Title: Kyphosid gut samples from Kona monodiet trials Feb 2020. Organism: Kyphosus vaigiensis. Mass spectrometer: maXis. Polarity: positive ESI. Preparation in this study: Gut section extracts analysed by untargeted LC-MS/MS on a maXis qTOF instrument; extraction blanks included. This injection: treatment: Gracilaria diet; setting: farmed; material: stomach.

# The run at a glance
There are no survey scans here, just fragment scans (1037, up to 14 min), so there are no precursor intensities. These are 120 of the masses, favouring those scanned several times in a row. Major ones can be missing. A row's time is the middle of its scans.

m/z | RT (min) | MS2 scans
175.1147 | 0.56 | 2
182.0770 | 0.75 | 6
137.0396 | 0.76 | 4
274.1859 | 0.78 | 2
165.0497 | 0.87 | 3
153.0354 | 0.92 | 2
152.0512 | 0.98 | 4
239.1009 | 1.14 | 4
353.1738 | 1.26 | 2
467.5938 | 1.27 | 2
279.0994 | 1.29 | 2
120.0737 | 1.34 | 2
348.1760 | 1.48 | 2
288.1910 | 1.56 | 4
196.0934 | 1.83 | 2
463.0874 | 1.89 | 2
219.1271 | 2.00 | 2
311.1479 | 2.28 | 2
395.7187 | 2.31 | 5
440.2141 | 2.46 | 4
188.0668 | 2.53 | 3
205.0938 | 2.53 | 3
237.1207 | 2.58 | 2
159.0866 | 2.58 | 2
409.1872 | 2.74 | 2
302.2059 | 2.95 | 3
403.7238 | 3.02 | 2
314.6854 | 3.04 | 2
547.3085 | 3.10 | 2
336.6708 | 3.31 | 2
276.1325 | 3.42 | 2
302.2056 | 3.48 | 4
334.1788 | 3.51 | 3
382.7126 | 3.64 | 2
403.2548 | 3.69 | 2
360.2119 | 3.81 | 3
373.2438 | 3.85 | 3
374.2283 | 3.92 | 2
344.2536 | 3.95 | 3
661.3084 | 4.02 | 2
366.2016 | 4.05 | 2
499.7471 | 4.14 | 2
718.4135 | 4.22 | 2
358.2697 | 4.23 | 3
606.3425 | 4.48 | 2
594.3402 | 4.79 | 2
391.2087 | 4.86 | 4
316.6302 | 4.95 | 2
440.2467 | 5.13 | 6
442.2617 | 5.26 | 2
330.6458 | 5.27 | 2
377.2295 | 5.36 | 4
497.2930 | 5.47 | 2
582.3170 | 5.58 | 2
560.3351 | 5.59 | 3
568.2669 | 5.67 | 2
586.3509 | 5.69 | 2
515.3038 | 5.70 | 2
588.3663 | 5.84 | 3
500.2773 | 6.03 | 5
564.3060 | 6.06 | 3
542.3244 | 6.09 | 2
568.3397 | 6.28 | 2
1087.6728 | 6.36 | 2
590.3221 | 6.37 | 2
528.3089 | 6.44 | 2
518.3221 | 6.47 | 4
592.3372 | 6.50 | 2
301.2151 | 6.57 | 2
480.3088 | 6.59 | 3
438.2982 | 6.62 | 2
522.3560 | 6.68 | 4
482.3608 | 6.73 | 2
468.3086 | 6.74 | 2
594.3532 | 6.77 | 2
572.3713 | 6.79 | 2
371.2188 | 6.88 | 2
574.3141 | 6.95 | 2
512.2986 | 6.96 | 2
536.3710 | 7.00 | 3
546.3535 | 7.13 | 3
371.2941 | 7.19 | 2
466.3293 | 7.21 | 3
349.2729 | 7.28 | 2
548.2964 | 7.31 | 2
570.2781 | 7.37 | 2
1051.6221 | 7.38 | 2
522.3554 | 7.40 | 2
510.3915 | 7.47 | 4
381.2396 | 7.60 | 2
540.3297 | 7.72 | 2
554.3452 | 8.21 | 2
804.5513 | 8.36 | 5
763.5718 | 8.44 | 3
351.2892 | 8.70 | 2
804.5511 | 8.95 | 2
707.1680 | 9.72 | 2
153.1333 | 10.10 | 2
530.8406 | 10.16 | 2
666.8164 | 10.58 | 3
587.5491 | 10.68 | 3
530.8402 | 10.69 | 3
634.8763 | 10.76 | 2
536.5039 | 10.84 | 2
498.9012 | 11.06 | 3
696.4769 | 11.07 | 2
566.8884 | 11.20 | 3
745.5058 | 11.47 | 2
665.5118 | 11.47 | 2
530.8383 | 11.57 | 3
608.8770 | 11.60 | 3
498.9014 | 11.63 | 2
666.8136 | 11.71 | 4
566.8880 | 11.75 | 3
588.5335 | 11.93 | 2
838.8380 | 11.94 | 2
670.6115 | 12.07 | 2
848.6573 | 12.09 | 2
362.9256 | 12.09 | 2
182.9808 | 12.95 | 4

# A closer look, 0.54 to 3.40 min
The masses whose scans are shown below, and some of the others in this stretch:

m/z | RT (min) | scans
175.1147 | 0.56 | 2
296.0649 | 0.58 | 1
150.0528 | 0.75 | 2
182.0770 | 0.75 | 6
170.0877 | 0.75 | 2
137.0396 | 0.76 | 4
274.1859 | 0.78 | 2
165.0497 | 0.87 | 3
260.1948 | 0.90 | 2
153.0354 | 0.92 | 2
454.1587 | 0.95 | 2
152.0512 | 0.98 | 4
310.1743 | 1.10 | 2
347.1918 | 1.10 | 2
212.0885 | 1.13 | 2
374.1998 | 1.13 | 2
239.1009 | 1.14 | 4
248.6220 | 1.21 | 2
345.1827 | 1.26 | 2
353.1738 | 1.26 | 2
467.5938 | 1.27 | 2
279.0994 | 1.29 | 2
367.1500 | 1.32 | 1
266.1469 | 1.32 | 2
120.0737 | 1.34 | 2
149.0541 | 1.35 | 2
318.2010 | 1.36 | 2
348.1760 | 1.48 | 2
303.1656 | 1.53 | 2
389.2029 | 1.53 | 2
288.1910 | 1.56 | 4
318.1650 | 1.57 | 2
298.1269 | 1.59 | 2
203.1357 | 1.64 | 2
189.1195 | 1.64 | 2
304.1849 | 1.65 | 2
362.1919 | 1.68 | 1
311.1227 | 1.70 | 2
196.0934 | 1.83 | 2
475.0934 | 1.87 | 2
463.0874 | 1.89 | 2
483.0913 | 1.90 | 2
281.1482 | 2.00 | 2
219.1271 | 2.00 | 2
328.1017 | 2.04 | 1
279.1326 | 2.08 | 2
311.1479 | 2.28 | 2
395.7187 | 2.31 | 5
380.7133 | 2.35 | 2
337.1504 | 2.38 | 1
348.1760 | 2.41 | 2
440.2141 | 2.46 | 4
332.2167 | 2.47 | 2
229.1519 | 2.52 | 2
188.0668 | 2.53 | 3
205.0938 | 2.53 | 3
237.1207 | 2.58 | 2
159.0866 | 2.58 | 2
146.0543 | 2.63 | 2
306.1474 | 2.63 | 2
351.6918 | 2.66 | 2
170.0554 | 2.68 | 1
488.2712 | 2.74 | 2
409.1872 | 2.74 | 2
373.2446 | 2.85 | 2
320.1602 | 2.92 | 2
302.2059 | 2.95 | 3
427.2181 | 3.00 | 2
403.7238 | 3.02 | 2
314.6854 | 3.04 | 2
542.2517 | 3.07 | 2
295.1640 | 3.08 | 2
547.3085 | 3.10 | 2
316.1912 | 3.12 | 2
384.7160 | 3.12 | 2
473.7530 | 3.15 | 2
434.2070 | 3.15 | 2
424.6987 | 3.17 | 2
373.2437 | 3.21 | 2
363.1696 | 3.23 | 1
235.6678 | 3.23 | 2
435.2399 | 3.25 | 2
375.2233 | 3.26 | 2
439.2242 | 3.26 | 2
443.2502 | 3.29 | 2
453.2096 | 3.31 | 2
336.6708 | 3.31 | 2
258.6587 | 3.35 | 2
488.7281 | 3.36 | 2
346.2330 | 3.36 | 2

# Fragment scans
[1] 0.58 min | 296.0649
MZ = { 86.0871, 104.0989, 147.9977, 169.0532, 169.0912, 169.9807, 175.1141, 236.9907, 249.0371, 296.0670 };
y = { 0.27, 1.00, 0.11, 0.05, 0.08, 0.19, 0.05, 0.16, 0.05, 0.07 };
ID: Tentative composition C8H20KNO6P+. This scan alone may not settle the call. Much of the strong signal is not assigned to this ion.

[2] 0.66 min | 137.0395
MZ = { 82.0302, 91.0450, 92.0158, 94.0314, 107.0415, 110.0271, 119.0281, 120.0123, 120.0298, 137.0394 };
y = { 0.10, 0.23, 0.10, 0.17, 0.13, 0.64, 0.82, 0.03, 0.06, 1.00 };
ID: Neutral losses: H2O to 119.0281, HCN to 110.0271. No confident formula. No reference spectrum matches.

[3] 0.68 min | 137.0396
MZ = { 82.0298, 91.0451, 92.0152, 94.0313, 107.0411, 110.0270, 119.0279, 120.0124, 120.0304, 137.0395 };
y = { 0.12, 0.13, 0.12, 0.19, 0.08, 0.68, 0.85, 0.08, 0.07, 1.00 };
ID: Neutral losses: H2O to 119.0279, HCN to 110.0270. No confident formula. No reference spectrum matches.

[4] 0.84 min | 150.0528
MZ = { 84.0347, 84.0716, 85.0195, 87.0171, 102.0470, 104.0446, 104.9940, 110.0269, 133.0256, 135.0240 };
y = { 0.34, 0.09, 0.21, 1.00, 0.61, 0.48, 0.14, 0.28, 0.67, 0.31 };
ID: Neutral losses: NH3 to 133.0256, C2H7N to 104.9940. No confident formula. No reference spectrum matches.

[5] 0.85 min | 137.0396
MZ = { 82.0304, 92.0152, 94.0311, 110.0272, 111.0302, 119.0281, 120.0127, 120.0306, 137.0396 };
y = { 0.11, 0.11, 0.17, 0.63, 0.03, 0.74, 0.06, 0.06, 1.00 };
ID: Neutral losses: H2O to 119.0281, HCN to 110.0272. No confident formula. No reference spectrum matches.

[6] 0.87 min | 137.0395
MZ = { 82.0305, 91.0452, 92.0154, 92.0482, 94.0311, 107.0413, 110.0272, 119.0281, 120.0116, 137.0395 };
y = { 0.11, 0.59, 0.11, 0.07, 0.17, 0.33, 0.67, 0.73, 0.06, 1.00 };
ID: Neutral losses: H2O to 119.0281, HCN to 110.0272. No confident formula. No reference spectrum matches.

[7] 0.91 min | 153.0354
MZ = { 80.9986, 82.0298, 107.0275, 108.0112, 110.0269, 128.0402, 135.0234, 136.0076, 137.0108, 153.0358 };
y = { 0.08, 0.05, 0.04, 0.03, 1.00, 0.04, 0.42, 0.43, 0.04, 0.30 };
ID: Neutral losses: NH3 to 136.0076, H2O to 135.0234. No confident formula. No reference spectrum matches.

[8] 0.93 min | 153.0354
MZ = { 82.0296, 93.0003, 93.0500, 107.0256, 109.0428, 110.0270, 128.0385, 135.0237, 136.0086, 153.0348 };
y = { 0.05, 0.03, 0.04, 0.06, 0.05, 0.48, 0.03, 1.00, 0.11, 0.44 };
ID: Neutral losses: NH3 to 136.0086, H2O to 135.0237. No confident formula. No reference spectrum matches.

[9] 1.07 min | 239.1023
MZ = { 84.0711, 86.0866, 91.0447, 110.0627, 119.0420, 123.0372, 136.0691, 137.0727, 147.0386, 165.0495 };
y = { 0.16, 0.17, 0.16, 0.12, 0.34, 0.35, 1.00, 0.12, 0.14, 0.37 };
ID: Tentative composition C11H15N2O4+. This scan alone may not settle the call. Much of the strong signal is not assigned to this ion.

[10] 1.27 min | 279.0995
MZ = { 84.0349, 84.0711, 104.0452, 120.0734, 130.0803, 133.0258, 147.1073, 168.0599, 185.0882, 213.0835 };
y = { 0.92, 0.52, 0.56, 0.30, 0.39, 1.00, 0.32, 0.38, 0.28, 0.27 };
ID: Tentative composition C14H11N6O+. Possibly formed in the source. Much of the strong signal is not assigned to this ion.

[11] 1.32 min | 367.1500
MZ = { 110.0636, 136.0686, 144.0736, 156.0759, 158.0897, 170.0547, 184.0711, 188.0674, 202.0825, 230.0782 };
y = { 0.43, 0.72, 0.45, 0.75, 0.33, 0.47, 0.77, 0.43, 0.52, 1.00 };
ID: By mass alone: 170.0547 C6H8N3O3+, 156.0759 C6H10N3O2+. No confident formula. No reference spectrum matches.

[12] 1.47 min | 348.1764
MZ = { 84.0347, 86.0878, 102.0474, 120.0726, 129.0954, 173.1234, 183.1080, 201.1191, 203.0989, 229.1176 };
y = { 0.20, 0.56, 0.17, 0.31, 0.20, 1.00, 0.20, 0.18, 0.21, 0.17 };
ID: Composition C14H26N3O7+; not identified further. This scan alone may not settle the call. Much of the strong signal is not assigned to this ion.

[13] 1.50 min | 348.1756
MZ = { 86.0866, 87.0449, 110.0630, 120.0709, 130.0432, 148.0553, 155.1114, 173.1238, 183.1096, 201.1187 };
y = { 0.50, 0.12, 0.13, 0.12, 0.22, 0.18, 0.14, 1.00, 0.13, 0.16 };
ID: Tentative composition C14H26N3O7+. This scan alone may not settle the call. Much of the strong signal is not assigned to this ion.

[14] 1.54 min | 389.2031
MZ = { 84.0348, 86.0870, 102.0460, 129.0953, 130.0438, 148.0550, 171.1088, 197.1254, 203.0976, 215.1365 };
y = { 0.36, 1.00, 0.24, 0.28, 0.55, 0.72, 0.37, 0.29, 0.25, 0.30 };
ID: Tentative composition C16H29N4O7+. This ion alone may not settle the call. Much of the strong signal is not assigned to this ion.

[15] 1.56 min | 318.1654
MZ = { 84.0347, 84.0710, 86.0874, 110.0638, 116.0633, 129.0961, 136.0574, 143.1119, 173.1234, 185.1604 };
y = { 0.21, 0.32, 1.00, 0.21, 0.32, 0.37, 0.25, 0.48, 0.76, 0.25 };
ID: Tentative composition C13H24N3O6+. This scan alone may not settle the call. Much of the strong signal is not assigned to this ion.

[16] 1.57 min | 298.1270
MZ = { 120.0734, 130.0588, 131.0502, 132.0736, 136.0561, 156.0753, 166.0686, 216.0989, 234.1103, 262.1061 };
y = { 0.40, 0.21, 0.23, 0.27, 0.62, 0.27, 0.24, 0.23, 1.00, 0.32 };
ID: Neutral losses: CH2O2 + H2O to 234.1103. No confident formula. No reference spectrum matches.

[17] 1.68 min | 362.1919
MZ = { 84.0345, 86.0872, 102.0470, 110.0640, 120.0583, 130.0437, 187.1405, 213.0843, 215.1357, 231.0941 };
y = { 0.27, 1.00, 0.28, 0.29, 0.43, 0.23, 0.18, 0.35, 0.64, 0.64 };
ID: Composition C15H28N3O7+; not identified further. This scan alone may not settle the call. Much of the strong signal is not assigned to this ion.

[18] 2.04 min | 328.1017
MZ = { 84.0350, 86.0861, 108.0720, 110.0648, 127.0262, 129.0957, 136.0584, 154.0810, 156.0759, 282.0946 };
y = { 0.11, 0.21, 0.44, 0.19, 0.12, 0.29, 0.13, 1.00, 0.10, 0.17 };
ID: Neutral losses: CH2O2 to 282.0946. By mass alone: 156.0759 C6H10N3O2+. No confident formula. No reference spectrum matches.

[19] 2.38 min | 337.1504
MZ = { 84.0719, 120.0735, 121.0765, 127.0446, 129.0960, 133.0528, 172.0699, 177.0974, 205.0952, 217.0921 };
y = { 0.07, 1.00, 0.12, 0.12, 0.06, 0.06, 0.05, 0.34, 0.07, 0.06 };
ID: Composition C15H21N4O5+; not identified further. This scan alone may not settle the call. Much of the strong signal is not assigned to this ion.

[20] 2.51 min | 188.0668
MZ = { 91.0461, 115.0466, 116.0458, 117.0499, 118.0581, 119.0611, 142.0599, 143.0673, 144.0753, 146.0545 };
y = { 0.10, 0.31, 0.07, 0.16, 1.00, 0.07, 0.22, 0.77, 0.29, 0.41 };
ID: Neutral losses: C2H2O to 146.0545, CO2 to 144.0753, CH2O2 to 142.0599. By mass alone: 142.0599 C5H8N3O2+. No confident formula. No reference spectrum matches.

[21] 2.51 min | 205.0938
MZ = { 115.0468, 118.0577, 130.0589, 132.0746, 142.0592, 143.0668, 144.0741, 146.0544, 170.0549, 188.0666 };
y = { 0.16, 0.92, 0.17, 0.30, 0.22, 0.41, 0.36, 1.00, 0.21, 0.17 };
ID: Neutral losses: NH3 to 188.0666, H2O + NH3 to 170.0549. No confident formula. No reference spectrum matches.

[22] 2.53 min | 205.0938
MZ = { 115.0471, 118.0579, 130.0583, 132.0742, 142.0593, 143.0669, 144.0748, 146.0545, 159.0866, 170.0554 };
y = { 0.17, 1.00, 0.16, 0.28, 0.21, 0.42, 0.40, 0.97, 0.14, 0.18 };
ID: Neutral losses: H2O + NH3 to 170.0554, CH2O2 to 159.0866. No confident formula. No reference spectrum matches.

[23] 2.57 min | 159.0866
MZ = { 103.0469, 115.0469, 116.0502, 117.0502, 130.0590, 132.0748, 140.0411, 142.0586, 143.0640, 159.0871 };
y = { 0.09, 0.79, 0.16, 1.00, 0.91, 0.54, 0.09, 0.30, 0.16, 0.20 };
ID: Neutral losses: NH3 to 142.0586, HCN to 132.0748. No confident formula. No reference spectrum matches.

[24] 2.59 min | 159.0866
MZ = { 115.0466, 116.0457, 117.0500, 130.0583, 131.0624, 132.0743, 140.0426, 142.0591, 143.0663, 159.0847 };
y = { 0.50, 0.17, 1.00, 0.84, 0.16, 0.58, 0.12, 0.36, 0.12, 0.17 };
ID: Neutral losses: NH3 to 142.0591, HCN to 132.0743. No confident formula. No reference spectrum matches.

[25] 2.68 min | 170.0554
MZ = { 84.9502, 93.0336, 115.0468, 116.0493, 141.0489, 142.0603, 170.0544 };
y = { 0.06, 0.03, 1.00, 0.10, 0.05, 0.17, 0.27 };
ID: Neutral losses: CO to 142.0603. By mass alone: 142.0603 C5H8N3O2+. No confident formula. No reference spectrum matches.

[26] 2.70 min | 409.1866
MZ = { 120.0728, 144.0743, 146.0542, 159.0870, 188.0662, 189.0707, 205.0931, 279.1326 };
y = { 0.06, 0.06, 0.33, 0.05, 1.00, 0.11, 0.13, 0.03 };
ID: Tentatively Tryptophan, NC(Cc1c[nH]c2ccccc12)C(=O)O (C11H12N2O2, [2M+H]+). This ion alone may not settle the call. Estimated probability 0.56.
Fragment ions: m/z 159.0870 C5H11N4O2+; m/z 188.0662 C6H10N3O4+

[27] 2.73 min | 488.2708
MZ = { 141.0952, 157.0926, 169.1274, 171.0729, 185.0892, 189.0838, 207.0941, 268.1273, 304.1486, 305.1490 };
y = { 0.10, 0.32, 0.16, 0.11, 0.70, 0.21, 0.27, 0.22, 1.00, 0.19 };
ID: C21H38N5O8+; most likely C21H37N5O8 as [M+H]+. No structure assigned. Estimated probability 0.72.
Candidates for C21H37N5O8 [M+H]+, with the chance of each: CC(C)CC(N)C(=O)NC(C)C(=O)N1CCCC1C(=O)NC(CO)C(=O)NC(C(=O)O)C(C)O, p=0.12; CCC(C)C(NC(=O)C(C)N)C(=O)N1CCCC1C(=O)NC(CO)C(=O)NC(C(=O)O)C(C)O (in silico), p=0.05; CC(C)CC(NC(=O)C(C)N)C(=O)N1CCCC1C(=O)NC(CO)C(=O)NC(C(=O)O)C(C)O (in silico), p=0.04; none of these, p=0.79
Fragment ions: m/z 185.0892 C6H11N5O2+•; m/z 268.1273 C12H18N3O4+; m/z 304.1486 C12H22N3O6+

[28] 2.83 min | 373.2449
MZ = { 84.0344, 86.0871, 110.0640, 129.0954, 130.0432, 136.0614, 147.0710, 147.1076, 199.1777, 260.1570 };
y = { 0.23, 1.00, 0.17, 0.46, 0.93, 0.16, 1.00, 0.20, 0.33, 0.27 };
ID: By mass alone: 136.0614 C5H6N5+. Possible markers: 136.0614 (protonated adenine). No confident formula. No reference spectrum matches.

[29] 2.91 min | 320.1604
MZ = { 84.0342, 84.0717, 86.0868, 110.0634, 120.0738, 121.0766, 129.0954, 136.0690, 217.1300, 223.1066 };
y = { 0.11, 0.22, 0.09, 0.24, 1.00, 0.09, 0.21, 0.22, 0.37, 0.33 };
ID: Tentative composition C16H22N3O4+. This ion alone may not settle the call. Much of the strong signal is not assigned to this ion.

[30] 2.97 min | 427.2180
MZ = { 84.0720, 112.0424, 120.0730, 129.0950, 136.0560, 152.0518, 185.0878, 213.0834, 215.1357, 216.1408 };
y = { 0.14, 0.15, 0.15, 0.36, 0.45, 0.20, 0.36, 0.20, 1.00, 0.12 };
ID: Tentative composition C19H31N4O7+. This scan alone may not settle the call. Much of the strong signal is not assigned to this ion.

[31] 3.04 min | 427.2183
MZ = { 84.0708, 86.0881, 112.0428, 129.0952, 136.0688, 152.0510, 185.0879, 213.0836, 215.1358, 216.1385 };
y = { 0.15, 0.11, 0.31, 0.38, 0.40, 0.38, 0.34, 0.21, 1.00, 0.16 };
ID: Tentative composition C19H31N4O7+. This scan alone may not settle the call. Much of the strong signal is not assigned to this ion.

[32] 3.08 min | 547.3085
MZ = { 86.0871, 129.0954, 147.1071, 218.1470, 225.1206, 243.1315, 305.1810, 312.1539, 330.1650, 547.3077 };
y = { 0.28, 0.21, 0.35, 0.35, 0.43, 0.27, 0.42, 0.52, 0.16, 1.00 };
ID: Tentative composition C23H43N6O9+. Estimated probability 0.54.
Fragment ions: m/z 225.1206 C9H15N5O2+•; m/z 243.1315 C9H17N5O3+•; m/z 305.1810 C12H25N4O5+; m/z 312.1539 C14H22N3O5+; m/z 547.3077 C23H43N6O9+ precursor

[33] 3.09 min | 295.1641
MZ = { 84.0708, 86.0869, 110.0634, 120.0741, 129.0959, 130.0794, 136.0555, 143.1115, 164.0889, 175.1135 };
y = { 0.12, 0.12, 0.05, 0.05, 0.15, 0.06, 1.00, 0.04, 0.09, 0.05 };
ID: Tentative composition C15H23N2O4+. This scan alone may not settle the call. Much of the strong signal is not assigned to this ion.

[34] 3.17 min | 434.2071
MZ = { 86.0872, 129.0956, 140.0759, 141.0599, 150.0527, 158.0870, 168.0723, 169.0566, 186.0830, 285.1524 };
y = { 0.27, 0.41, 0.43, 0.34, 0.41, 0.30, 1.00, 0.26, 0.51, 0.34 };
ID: C17H32N5O6S+; most likely C17H31N5O6S as [M+H]+. No structure assigned. This scan alone may not settle the call. Estimated probability 0.91.
Candidates for C17H31N5O6S [M+H]+, with the chance of each: CSCCC(NC(=O)C(NC(=O)CNC(=O)C(N)CCC(N)=O)C(C)C)C(=O)O (in silico), p=0.18; none of these, p=0.82
Fragment ions: m/z 150.0527 C6H6N4O+•

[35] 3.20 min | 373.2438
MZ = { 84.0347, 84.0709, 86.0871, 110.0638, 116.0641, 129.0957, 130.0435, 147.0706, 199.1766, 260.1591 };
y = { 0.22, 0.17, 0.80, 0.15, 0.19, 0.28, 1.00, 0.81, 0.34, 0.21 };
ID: Tentative composition C17H33N4O5+. This scan alone may not settle the call. Much of the strong signal is not assigned to this ion.

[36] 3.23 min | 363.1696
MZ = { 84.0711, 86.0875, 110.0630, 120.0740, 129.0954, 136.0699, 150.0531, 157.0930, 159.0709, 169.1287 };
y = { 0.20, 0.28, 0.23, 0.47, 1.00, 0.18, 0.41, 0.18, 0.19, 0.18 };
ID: Composition C14H27N4O5S+; not identified further. This scan alone may not settle the call. Much of the strong signal is not assigned to this ion.

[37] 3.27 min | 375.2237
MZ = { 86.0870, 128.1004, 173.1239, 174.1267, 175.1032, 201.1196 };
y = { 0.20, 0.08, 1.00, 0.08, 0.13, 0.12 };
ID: Composition C16H31N4O6+; not identified further. This ion alone may not settle the call.

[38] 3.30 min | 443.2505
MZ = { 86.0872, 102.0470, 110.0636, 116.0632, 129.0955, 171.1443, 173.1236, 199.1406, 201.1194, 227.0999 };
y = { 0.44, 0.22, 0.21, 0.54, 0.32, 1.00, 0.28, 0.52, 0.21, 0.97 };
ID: Composition C20H35N4O7+; not identified further. This scan alone may not settle the call. Much of the strong signal is not assigned to this ion.

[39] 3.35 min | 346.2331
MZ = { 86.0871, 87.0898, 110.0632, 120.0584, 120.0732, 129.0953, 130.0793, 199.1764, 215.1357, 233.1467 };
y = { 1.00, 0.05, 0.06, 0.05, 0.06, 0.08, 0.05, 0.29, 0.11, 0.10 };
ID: Tentative composition C16H32N3O5+. This scan alone may not settle the call. Much of the strong signal is not assigned to this ion.

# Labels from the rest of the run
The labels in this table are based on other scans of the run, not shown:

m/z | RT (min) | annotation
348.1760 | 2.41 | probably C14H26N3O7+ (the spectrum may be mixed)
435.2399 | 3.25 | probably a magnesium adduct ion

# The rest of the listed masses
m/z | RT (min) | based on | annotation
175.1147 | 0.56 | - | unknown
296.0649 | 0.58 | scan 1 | tentatively C8H20KNO6P+ (the spectrum may be mixed)
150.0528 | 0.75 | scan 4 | unknown
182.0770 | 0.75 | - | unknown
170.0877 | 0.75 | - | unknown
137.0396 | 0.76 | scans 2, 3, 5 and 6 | unknown
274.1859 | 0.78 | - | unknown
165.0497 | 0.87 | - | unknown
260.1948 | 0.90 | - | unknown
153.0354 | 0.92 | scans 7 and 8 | unknown
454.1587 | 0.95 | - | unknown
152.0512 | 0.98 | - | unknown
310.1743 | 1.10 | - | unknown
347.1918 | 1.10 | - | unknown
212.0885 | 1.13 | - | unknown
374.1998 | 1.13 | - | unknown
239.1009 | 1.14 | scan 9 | tentatively C11H15N2O4+ (the spectrum may be mixed)
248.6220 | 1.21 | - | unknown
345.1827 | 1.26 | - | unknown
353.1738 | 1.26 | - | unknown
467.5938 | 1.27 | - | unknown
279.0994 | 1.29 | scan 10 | tentatively C14H11N6O+ (the spectrum may be mixed)
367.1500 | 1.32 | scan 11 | unknown
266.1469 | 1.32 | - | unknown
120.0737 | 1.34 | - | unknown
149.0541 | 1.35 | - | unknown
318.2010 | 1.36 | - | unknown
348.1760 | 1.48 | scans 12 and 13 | probably C14H26N3O7+ (the spectrum may be mixed)
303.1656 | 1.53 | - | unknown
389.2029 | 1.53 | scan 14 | tentatively C16H29N4O7+ (the spectrum may be mixed)
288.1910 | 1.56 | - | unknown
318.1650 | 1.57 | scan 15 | tentatively C13H24N3O6+ (the spectrum may be mixed)
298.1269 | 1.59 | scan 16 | unknown
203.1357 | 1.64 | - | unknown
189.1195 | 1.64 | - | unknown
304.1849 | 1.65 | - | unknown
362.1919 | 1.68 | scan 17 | probably C15H28N3O7+ (the spectrum may be mixed)
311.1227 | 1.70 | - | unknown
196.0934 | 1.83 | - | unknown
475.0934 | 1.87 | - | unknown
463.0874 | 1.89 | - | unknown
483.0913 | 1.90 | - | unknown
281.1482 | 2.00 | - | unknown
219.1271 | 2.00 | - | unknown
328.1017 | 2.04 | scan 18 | unknown
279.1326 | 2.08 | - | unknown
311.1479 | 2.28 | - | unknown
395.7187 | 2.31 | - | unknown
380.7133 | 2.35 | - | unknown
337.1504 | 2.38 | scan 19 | probably C15H21N4O5+ (the spectrum may be mixed)
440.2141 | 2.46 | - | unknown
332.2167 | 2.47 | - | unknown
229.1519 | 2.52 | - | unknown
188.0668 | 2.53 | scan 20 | unknown
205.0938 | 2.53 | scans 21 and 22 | unknown
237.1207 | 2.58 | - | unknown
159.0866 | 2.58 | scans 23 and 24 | unknown
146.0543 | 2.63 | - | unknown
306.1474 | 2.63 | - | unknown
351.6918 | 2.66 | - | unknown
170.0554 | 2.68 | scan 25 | unknown
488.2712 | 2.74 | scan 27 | probably C21H37N5O8 [M+H]+
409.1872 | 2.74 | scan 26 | tentatively Tryptophan, C11H12N2O2 [2M+H]+
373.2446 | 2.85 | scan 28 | unknown
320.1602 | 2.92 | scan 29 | tentatively C16H22N3O4+ (the spectrum may be mixed)
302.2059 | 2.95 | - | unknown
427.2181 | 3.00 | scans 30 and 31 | tentatively C19H31N4O7+ (the spectrum may be mixed)
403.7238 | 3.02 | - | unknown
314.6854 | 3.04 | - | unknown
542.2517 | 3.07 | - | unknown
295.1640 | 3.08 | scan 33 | tentatively C15H23N2O4+ (the spectrum may be mixed)
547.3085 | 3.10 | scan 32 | tentatively C23H43N6O9+
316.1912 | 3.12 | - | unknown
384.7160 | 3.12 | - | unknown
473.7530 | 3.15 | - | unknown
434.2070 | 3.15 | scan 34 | probably C17H31N5O6S [M+H]+
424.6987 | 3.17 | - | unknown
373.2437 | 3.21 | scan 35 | tentatively C17H33N4O5+ (the spectrum may be mixed)
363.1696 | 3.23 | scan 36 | probably C14H27N4O5S+ (the spectrum may be mixed)
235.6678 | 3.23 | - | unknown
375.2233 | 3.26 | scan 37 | probably C16H31N4O6+
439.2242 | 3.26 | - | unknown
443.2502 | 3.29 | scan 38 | probably C20H35N4O7+ (the spectrum may be mixed)
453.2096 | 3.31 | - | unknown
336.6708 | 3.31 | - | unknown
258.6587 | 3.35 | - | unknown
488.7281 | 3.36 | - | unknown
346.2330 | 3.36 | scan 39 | tentatively C16H32N3O5+ (the spectrum may be mixed)